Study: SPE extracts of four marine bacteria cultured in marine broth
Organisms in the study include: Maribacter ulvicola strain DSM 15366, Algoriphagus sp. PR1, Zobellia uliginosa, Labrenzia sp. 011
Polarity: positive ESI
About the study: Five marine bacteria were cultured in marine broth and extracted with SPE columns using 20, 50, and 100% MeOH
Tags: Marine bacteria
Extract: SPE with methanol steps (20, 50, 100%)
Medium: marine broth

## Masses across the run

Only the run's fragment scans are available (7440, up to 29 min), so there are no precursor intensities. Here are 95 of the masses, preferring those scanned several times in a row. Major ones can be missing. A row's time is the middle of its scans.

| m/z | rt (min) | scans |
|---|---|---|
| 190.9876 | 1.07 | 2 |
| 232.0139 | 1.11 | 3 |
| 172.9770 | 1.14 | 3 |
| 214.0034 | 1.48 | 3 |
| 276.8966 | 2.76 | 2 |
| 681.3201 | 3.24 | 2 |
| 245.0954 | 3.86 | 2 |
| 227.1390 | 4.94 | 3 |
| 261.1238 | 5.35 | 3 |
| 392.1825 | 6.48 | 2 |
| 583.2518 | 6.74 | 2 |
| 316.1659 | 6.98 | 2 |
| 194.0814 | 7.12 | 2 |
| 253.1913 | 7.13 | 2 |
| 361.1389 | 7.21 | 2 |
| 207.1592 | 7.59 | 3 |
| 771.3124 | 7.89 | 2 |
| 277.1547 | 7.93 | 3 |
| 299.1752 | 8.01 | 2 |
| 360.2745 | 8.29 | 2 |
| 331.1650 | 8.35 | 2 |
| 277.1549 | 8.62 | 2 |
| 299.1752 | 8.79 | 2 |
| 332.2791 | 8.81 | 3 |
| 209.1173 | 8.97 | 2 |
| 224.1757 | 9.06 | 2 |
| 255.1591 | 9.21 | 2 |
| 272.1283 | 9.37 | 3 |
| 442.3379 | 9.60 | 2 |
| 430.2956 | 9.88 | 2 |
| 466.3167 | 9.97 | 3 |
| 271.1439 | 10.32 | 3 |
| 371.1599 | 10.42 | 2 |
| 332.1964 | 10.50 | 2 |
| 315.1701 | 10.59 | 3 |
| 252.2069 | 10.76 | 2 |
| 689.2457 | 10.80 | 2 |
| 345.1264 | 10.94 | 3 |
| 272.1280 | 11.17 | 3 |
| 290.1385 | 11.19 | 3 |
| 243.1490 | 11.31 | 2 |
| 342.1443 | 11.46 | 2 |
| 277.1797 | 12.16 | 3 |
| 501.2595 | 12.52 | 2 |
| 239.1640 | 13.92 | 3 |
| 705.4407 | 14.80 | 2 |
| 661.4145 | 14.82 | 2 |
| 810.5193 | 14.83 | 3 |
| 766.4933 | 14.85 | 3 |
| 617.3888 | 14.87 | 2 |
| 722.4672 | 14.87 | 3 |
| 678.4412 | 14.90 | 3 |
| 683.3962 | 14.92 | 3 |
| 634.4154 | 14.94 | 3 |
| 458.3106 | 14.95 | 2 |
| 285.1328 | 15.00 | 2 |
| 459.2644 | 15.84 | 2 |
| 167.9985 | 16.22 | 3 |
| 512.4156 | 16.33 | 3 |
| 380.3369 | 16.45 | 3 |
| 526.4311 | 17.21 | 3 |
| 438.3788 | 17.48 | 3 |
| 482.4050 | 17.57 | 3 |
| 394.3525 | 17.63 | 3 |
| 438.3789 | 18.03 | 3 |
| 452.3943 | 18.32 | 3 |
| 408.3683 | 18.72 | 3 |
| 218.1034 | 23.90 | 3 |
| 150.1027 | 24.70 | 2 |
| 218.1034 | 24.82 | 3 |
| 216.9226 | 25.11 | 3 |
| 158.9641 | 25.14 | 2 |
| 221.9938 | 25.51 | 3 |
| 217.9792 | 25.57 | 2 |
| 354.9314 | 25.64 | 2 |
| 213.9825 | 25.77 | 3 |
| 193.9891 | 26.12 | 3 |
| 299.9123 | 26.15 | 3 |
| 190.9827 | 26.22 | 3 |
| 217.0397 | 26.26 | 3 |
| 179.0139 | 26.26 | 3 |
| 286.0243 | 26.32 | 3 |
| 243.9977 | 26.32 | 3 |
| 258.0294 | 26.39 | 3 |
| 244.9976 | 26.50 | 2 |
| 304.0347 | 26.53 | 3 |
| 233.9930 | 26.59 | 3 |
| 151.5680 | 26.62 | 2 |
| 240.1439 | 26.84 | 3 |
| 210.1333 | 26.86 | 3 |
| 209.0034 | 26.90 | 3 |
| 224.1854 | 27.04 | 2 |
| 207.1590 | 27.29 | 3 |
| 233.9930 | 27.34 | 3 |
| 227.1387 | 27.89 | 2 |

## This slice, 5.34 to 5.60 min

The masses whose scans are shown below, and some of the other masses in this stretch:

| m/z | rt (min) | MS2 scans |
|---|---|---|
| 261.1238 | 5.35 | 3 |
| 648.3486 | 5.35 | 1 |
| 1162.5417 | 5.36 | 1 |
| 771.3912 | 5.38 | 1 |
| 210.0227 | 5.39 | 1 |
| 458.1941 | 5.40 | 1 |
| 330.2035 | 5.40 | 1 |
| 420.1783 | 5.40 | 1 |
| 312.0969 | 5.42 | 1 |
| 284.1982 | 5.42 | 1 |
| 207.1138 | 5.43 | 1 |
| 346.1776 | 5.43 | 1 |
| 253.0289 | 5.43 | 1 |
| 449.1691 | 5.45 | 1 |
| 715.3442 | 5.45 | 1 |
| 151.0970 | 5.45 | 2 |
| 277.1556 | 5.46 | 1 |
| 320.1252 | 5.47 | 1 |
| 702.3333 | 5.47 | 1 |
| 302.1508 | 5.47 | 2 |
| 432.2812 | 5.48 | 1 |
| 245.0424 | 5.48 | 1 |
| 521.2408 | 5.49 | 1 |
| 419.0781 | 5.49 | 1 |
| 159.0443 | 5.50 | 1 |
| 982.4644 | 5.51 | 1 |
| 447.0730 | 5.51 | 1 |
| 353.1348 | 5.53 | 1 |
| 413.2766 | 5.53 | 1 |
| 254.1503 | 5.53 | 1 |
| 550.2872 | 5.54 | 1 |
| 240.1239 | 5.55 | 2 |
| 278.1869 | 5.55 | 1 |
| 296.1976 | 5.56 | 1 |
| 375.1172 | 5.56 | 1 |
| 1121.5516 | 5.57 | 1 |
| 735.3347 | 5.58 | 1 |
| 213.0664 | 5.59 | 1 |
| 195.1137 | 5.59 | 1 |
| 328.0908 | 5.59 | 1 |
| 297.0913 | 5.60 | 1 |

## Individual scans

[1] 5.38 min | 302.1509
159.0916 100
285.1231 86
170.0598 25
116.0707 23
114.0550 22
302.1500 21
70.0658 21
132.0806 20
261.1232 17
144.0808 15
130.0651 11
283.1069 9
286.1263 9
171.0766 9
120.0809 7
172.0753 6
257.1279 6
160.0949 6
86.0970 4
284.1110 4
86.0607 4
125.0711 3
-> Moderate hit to trp-pro, NC(Cc1c[nH]c2ccccc12)C(=O)N1CCCC1C(=O)O; C16H19N3O3 as [M+H]+. The formula is firmer than the structure.
Peak formulas, by exact mass:
  132.0806 = C9H10N+ loss of C7H10N2O3
  144.0808 = C10H10N+ loss of C6H10N2O3
  159.0916 = C10H11N2+ loss of C6H9NO3
  170.0598 = C11H8NO+ loss of C5H12N2O2
  257.1279 = C15H17N2O2+ loss of CH3NO
  285.1231 = C16H17N2O3+ loss of NH3
  302.1500 = precursor

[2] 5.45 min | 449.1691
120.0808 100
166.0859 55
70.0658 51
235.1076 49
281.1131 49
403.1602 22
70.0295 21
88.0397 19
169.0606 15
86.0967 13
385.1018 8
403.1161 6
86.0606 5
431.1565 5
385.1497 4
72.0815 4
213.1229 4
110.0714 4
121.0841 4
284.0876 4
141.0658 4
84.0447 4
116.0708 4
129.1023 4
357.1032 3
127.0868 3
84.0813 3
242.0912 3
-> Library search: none. Ranked ion formulas (unconfirmed): C20H25N4O8+ 0.13. Low-mass fragments fit 169.0606 C7H9N2O3+, 120.0808 C8H10N+, 88.0397 C3H6NO2+, 86.0967 C5H12N+, 86.0606 C4H8NO+, 70.0658 C4H8N+, 70.0295 C3H4NO+.

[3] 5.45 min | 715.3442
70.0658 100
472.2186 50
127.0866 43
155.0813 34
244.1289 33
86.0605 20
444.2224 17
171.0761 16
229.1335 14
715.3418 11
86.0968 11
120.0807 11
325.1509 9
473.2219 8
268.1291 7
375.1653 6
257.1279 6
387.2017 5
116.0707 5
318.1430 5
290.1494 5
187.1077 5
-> C33H47N8O10+; most likely C33H46N8O10 as [M+H]+. No structure assigned. Confidence 0.92.
Peak formulas, by exact mass:
  70.0658 = C4H8N+
  86.0605 = C4H8NO+
  86.0968 = C5H12N+
  116.0707 = C5H10NO2+
  120.0807 = C8H10N+
  127.0866 = C6H11N2O+
  155.0813 = C7H11N2O2+
  171.0761 = C7H11N2O3+
  187.1077 = C8H15N2O3+
  229.1335 = C14H17N2O+
  244.1289 = C10H18N3O4+
  257.1279 = C15H17N2O2+
  290.1494 = C15H20N3O3+
  715.3418 = precursor

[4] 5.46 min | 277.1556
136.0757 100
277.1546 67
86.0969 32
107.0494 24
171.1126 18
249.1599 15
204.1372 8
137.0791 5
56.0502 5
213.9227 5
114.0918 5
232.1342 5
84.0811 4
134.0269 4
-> [M+H]+ of Cyclo(Tyr-Leu) (C15H20N2O3); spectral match. CC(C)CC1NC(=O)C(Cc2ccc(O)cc2)NC1=O Isomers are not excluded.
Peak formulas, by exact mass:
  86.0969 = C5H12N+ loss of C10H9NO3
  107.0494 = C7H7O+ loss of C8H14N2O2
  136.0757 = C8H10NO+ loss of C7H11NO2
  171.1126 = C8H15N2O2+ loss of C7H6O
  232.1342 = C14H18NO2+ loss of CH3NO
  249.1599 = C14H21N2O2+ loss of CO
  277.1546 = precursor

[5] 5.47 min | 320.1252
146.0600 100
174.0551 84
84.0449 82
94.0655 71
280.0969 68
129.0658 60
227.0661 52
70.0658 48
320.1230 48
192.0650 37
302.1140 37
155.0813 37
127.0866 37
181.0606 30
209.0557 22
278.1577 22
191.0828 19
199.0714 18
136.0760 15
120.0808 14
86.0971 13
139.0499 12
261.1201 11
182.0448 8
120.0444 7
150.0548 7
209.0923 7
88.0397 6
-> C15H18N3O5+; most likely C15H17N3O5 as [M+H]+. No structure assigned. Confidence 0.74.
Peak formulas, by exact mass:
  70.0658 = C4H8N+
  84.0449 = C4H6NO+
  86.0971 = C5H12N+
  88.0397 = C3H6NO2+
  94.0655 = C6H8N+
  120.0444 = C7H6NO+
  120.0808 = C8H10N+
  127.0866 = C6H11N2O+ loss of C9H7NO4
  129.0658 = C5H9N2O2+ loss of C10H9NO3
  136.0760 = C8H10NO+ loss of C7H8N2O4
  139.0499 = C6H7N2O2+ loss of C9H11NO3
  146.0600 = C9H8NO+ loss of C6H10N2O4
  150.0548 = C8H8NO2+ loss of C7H10N2O3
  155.0813 = C7H11N2O2+ loss of C8H7NO3
  174.0551 = C10H8NO2+ loss of C5H10N2O3
  181.0606 = C8H9N2O3+ loss of C7H9NO2
  182.0448 = C8H8NO4+ loss of C7H10N2O
  192.0650 = C10H10NO3+ loss of C5H8N2O2
  199.0714 = C8H11N2O4+ loss of C7H7NO
  209.0557 = C9H9N2O4+ loss of C6H9NO
  209.0923 = C10H13N2O3+ loss of C5H5NO2
  227.0661 = C9H11N2O5+ loss of C6H7N
  302.1140 = C15H16N3O4+ loss of H2O
  320.1230 = precursor

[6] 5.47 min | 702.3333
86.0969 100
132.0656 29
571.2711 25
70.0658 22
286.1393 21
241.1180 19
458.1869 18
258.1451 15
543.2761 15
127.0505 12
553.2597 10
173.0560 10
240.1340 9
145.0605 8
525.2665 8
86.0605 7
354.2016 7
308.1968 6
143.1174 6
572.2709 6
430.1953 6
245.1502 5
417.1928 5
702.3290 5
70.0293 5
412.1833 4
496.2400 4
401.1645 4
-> C29H48N7O13+; most likely C29H47N7O13 as [M+H]+. No structure assigned. Confidence 0.96. Class: Carboxylic acids and derivatives.
Peak formulas, by exact mass:
  70.0293 = C3H4NO+
  70.0658 = C4H8N+
  86.0605 = C4H8NO+
  86.0969 = C5H12N+
  127.0505 = C5H7N2O2+
  132.0656 = C5H10NO3+
  143.1174 = C7H15N2O+
  145.0605 = C5H9N2O3+
  240.1340 = C11H18N3O3+
  241.1180 = C11H17N2O4+
  286.1393 = C12H20N3O5+
  308.1968 = C16H26N3O3+
  571.2711 = C24H39N6O10+ loss of C5H9NO3
  702.3290 = precursor

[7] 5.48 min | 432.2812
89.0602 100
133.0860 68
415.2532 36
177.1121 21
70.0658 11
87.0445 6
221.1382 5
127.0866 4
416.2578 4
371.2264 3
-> [M+NH4]+ of C18H38O10, probably Nonaethylene glycol, OCCOCCOCCOCCOCCOCCOCCOCCOCCO. Confidence 0.87. Class: Organooxygen compounds.
Candidates for C18H38O10 [M+NH4]+, with the chance of each:
  Nonaethylene glycol, OCCOCCOCCOCCOCCOCCOCCOCCOCCO 87%
  something else 13%
Peak formulas, by exact mass:
  87.0445 = C4H7O2+
  89.0602 = C4H9O2+ (*CCOCCO)
  133.0860 = C6H13O3+ (*CCOCCOCCO)
  177.1121 = C8H17O4+ (*CCOCCOCCOCCO)
  221.1382 = C10H21O5+ (*CCOCCOCCOCCOCCO)
  415.2532 = C18H39O10+ loss of NH3

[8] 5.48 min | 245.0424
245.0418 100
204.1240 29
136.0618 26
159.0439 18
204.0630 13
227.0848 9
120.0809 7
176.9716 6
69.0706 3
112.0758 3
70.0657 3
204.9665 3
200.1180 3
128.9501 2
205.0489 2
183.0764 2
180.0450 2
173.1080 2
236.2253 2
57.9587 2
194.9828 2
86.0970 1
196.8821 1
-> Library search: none. No formula scored well. Low-mass fragments fit 112.0758 C6H10NO+, 70.0657 C4H8N+.

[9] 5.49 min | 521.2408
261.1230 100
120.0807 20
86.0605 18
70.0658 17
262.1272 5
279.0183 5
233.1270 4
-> The ion is C28H33N4O6+. Confidence 1.00.
Peak formulas, by exact mass:
  70.0658 = C4H8N+
  86.0605 = C4H8NO+
  120.0807 = C8H10N+
  261.1230 = C14H17N2O3+

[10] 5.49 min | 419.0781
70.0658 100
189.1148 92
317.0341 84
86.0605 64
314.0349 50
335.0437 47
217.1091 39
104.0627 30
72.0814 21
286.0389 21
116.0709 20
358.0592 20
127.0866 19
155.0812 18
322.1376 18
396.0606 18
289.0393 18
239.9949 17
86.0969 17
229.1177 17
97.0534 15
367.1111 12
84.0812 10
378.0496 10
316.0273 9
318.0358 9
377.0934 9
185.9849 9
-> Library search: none. No formula scored well. Low-mass fragments fit 127.0866 C6H11N2O+, 116.0709 C5H10NO2+, 86.0969 C5H12N+, 86.0605 C4H8NO+, 84.0812 C5H10N+, 72.0814 C4H10N+, 70.0658 C4H8N+.

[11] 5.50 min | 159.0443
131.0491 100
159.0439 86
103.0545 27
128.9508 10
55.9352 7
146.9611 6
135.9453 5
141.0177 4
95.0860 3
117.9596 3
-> The ion is C10H7O2+. Confidence 1.00.
Candidates for C10H6O2 [M+H]+, with the chance of each:
  1,2-Naphthoquinone, O=C1C=Cc2ccccc2C1=O 21%
  1,4-Naphthoquinone, O=C1C=CC(=O)c2ccccc21 7%
  3-methylideneindene-1,2-dione, C=C1C(=O)C(=O)c2ccccc21 5%
  something else 67%
Peak formulas, by exact mass:
  103.0545 = C8H7+ loss of C2O2
  131.0491 = C9H7O+ loss of CO
  159.0439 = precursor

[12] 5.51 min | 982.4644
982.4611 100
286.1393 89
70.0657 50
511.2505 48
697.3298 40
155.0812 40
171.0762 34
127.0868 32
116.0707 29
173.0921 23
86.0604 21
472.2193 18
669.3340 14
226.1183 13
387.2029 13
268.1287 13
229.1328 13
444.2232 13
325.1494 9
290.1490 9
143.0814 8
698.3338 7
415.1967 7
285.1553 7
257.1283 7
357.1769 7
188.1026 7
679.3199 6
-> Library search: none. No formula scored well. Low-mass fragments fit 173.0921 C7H13N2O3+, 171.0762 C7H11N2O3+, 143.0814 C6H11N2O2+, 127.0868 C6H11N2O+, 116.0707 C5H10NO2+, 86.0604 C4H8NO+, 70.0657 C4H8N+.

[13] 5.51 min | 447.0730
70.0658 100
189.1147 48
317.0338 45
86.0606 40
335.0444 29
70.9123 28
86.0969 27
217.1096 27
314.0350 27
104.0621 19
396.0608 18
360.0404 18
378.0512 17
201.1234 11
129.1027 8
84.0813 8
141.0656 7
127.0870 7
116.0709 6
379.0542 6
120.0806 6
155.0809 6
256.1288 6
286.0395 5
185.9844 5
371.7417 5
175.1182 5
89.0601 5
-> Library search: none. No formula scored well. Low-mass fragments fit 141.0656 C6H9N2O2+, 129.1027 C6H13N2O+, 127.0870 C6H11N2O+, 120.0806 C8H10N+, 116.0709 C5H10NO2+, 86.0969 C5H12N+, 86.0606 C4H8NO+, 84.0813 C5H10N+, 70.0658 C4H8N+.

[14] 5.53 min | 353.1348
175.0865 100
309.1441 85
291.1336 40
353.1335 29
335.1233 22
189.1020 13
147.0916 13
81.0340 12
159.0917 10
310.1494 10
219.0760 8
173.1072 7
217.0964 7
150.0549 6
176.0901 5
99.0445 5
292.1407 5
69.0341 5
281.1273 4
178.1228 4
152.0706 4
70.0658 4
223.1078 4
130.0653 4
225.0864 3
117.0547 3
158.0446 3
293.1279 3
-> [M+H]+ of C16H20N2O7; best candidate, uncertain: Cc1cc2nc(C(=O)O)c(=O)n(CC(O)C(O)C(O)CO)c2cc1C. Confidence 0.68.
Candidates for C16H20N2O7 [M+H]+, with the chance of each:
  Cc1cc2nc(C(=O)O)c(=O)n(CC(O)C(O)C(O)CO)c2cc1C 68%
  something else 32%
Peak formulas, by exact mass:
  69.0341 = C4H5O+
  70.0658 = C4H8N+
  81.0340 = C5H5O+
  99.0445 = C5H7O2+
  147.0916 = C9H11N2+
  150.0549 = C8H8NO2+
  152.0706 = C8H10NO2+
  159.0917 = C10H11N2+ loss of C6H10O7
  173.1072 = C11H13N2+ loss of C5H8O7
  175.0865 = C10H11N2O+ loss of C6H10O6
  178.1228 = C11H16NO+ loss of C5H5NO6
  189.1020 = C11H13N2O+ loss of C5H8O6
  217.0964 = C12H13N2O2+ loss of C4H8O5
  219.0760 = C11H11N2O3+ loss of C5H10O4
  223.1078 = C11H15N2O3+ loss of C5H6O4
  291.1336 = C15H19N2O4+ loss of CH2O3
  309.1441 = C15H21N2O5+ loss of CO2
  335.1233 = C16H19N2O6+ loss of H2O
  353.1335 = precursor

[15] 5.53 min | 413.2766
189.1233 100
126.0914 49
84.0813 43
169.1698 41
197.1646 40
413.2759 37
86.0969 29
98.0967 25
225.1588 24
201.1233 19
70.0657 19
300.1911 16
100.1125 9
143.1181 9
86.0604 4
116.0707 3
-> Best ion formula, uncertain: C20H37N4O5+. Confidence 0.51.
Peak formulas, by exact mass:
  70.0657 = C4H8N+
  84.0813 = C5H10N+
  86.0969 = C5H12N+
  98.0967 = C6H12N+
  100.1125 = C6H14N+
  126.0914 = C7H12NO+
  143.1181 = C7H15N2O+
  169.1698 = C10H21N2+
  189.1233 = C8H17N2O3+
  197.1646 = C11H21N2O+
  201.1233 = C9H17N2O3+
  225.1588 = C12H21N2O2+ loss of C8H16N2O3
  300.1911 = C14H26N3O4+ loss of C6H11NO
  413.2759 = precursor

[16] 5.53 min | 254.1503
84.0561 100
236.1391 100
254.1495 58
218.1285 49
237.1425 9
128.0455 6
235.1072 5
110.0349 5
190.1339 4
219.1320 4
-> C12H20N3O3+; most likely C12H19N3O3 as [M+H]+. No structure assigned. Confidence 0.82.
Peak formulas, by exact mass:
  84.0561 = C3H6N3+ loss of C9H14O3
  110.0349 = C4H4N3O+ loss of C8H16O2
  128.0455 = C4H6N3O2+ loss of C8H14O
  218.1285 = C12H16N3O+ loss of 2 H2O
  236.1391 = C12H18N3O2+ loss of H2O
  254.1495 = precursor

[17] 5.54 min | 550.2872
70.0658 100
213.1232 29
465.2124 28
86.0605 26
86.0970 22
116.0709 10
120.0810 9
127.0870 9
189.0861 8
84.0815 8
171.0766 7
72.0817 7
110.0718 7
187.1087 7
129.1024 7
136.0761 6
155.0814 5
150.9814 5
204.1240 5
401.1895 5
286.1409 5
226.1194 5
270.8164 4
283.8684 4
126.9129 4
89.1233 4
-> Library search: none. No formula scored well. Low-mass fragments fit 136.0761 C8H10NO+, 129.1024 C6H13N2O+, 127.0870 C6H11N2O+, 120.0810 C8H10N+, 116.0709 C5H10NO2+, 86.0970 C5H12N+, 86.0605 C4H8NO+, 84.0815 C5H10N+, 72.0817 C4H10N+, 70.0658 C4H8N+.

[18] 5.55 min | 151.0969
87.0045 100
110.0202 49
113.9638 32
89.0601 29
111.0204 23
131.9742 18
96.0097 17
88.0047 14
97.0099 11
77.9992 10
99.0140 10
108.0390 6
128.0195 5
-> Best ion formula, uncertain: C6H15O4+. Much of the strong signal is not assigned to this ion.

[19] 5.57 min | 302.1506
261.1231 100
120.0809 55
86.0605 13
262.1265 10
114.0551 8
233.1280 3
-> The ion is C16H20N3O3+. This ion alone may not settle the call. Confidence 0.92.
Peak formulas, by exact mass:
  86.0605 = C4H8NO+
  114.0551 = C5H8NO2+ loss of C11H12N2O
  120.0809 = C8H10N+ loss of C8H10N2O3
  261.1231 = C14H17N2O3+ loss of C2H3N

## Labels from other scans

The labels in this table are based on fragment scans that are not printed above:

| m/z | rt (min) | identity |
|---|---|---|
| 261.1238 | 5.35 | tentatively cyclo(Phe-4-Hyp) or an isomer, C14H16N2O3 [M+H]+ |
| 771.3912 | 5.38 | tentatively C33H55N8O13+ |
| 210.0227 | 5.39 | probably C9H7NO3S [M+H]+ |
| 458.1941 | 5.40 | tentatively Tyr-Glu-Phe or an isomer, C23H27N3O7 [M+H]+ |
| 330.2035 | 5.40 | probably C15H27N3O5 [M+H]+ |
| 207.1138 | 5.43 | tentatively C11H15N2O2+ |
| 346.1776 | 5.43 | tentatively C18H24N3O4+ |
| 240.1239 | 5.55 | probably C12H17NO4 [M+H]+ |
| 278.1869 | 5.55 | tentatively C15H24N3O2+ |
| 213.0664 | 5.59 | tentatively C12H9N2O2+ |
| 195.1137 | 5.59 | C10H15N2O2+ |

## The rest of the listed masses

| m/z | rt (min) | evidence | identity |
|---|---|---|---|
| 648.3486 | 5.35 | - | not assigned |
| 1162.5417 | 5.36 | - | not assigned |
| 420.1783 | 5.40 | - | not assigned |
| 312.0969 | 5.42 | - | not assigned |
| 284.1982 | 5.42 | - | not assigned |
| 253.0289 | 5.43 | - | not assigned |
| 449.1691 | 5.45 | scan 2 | not assigned |
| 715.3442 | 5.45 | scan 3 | probably C33H46N8O10 [M+H]+ |
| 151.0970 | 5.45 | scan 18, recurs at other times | tentatively C6H15O4+ (the spectrum may be mixed) (perhaps background, or a peak's tail) |
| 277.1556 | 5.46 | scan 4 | putatively Cyclo(Tyr-Leu) or an isomer, C15H20N2O3 [M+H]+ |
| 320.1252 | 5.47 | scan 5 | probably C15H17N3O5 [M+H]+ |
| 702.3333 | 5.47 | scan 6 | probably C29H47N7O13 [M+H]+ |
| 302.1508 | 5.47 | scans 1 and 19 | tentatively trp-pro or an isomer, C16H19N3O3 [M+H]+ |
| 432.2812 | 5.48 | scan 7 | likely Nonaethylene glycol, C18H38O10 [M+NH4]+, usually a lab contaminant |
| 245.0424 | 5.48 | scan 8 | not assigned |
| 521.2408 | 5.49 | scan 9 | C28H33N4O6+ |
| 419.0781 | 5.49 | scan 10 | not assigned |
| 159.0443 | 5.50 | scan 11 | C10H7O2+ |
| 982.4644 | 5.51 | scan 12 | not assigned |
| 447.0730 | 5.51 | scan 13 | not assigned |
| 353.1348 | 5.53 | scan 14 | tentatively Cc1cc2nc(C(=O)O)c(=O)n(CC(O)C(O)C(O)CO)c2cc1C, C16H20N2O7 [M+H]+ |
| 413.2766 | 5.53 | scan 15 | tentatively C20H37N4O5+ |
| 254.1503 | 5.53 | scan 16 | probably C12H19N3O3 [M+H]+ |
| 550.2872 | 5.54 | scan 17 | not assigned |
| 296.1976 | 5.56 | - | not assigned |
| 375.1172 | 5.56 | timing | probably [M+Na]+ of the molecule that gives 353.1348 (C16H20N2O7) |
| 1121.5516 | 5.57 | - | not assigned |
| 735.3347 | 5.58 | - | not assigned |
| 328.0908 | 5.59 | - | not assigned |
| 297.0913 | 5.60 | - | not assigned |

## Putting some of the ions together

- At 5.53 min, 2 masses probably come from one molecule, tentatively Cc1cc2nc(C(=O)O)c(=O)n(CC(O)C(O)C(O)CO)c2cc1C (C16H20N2O7): 353.1348 [M+H]+ and 375.1172 [M+Na]+.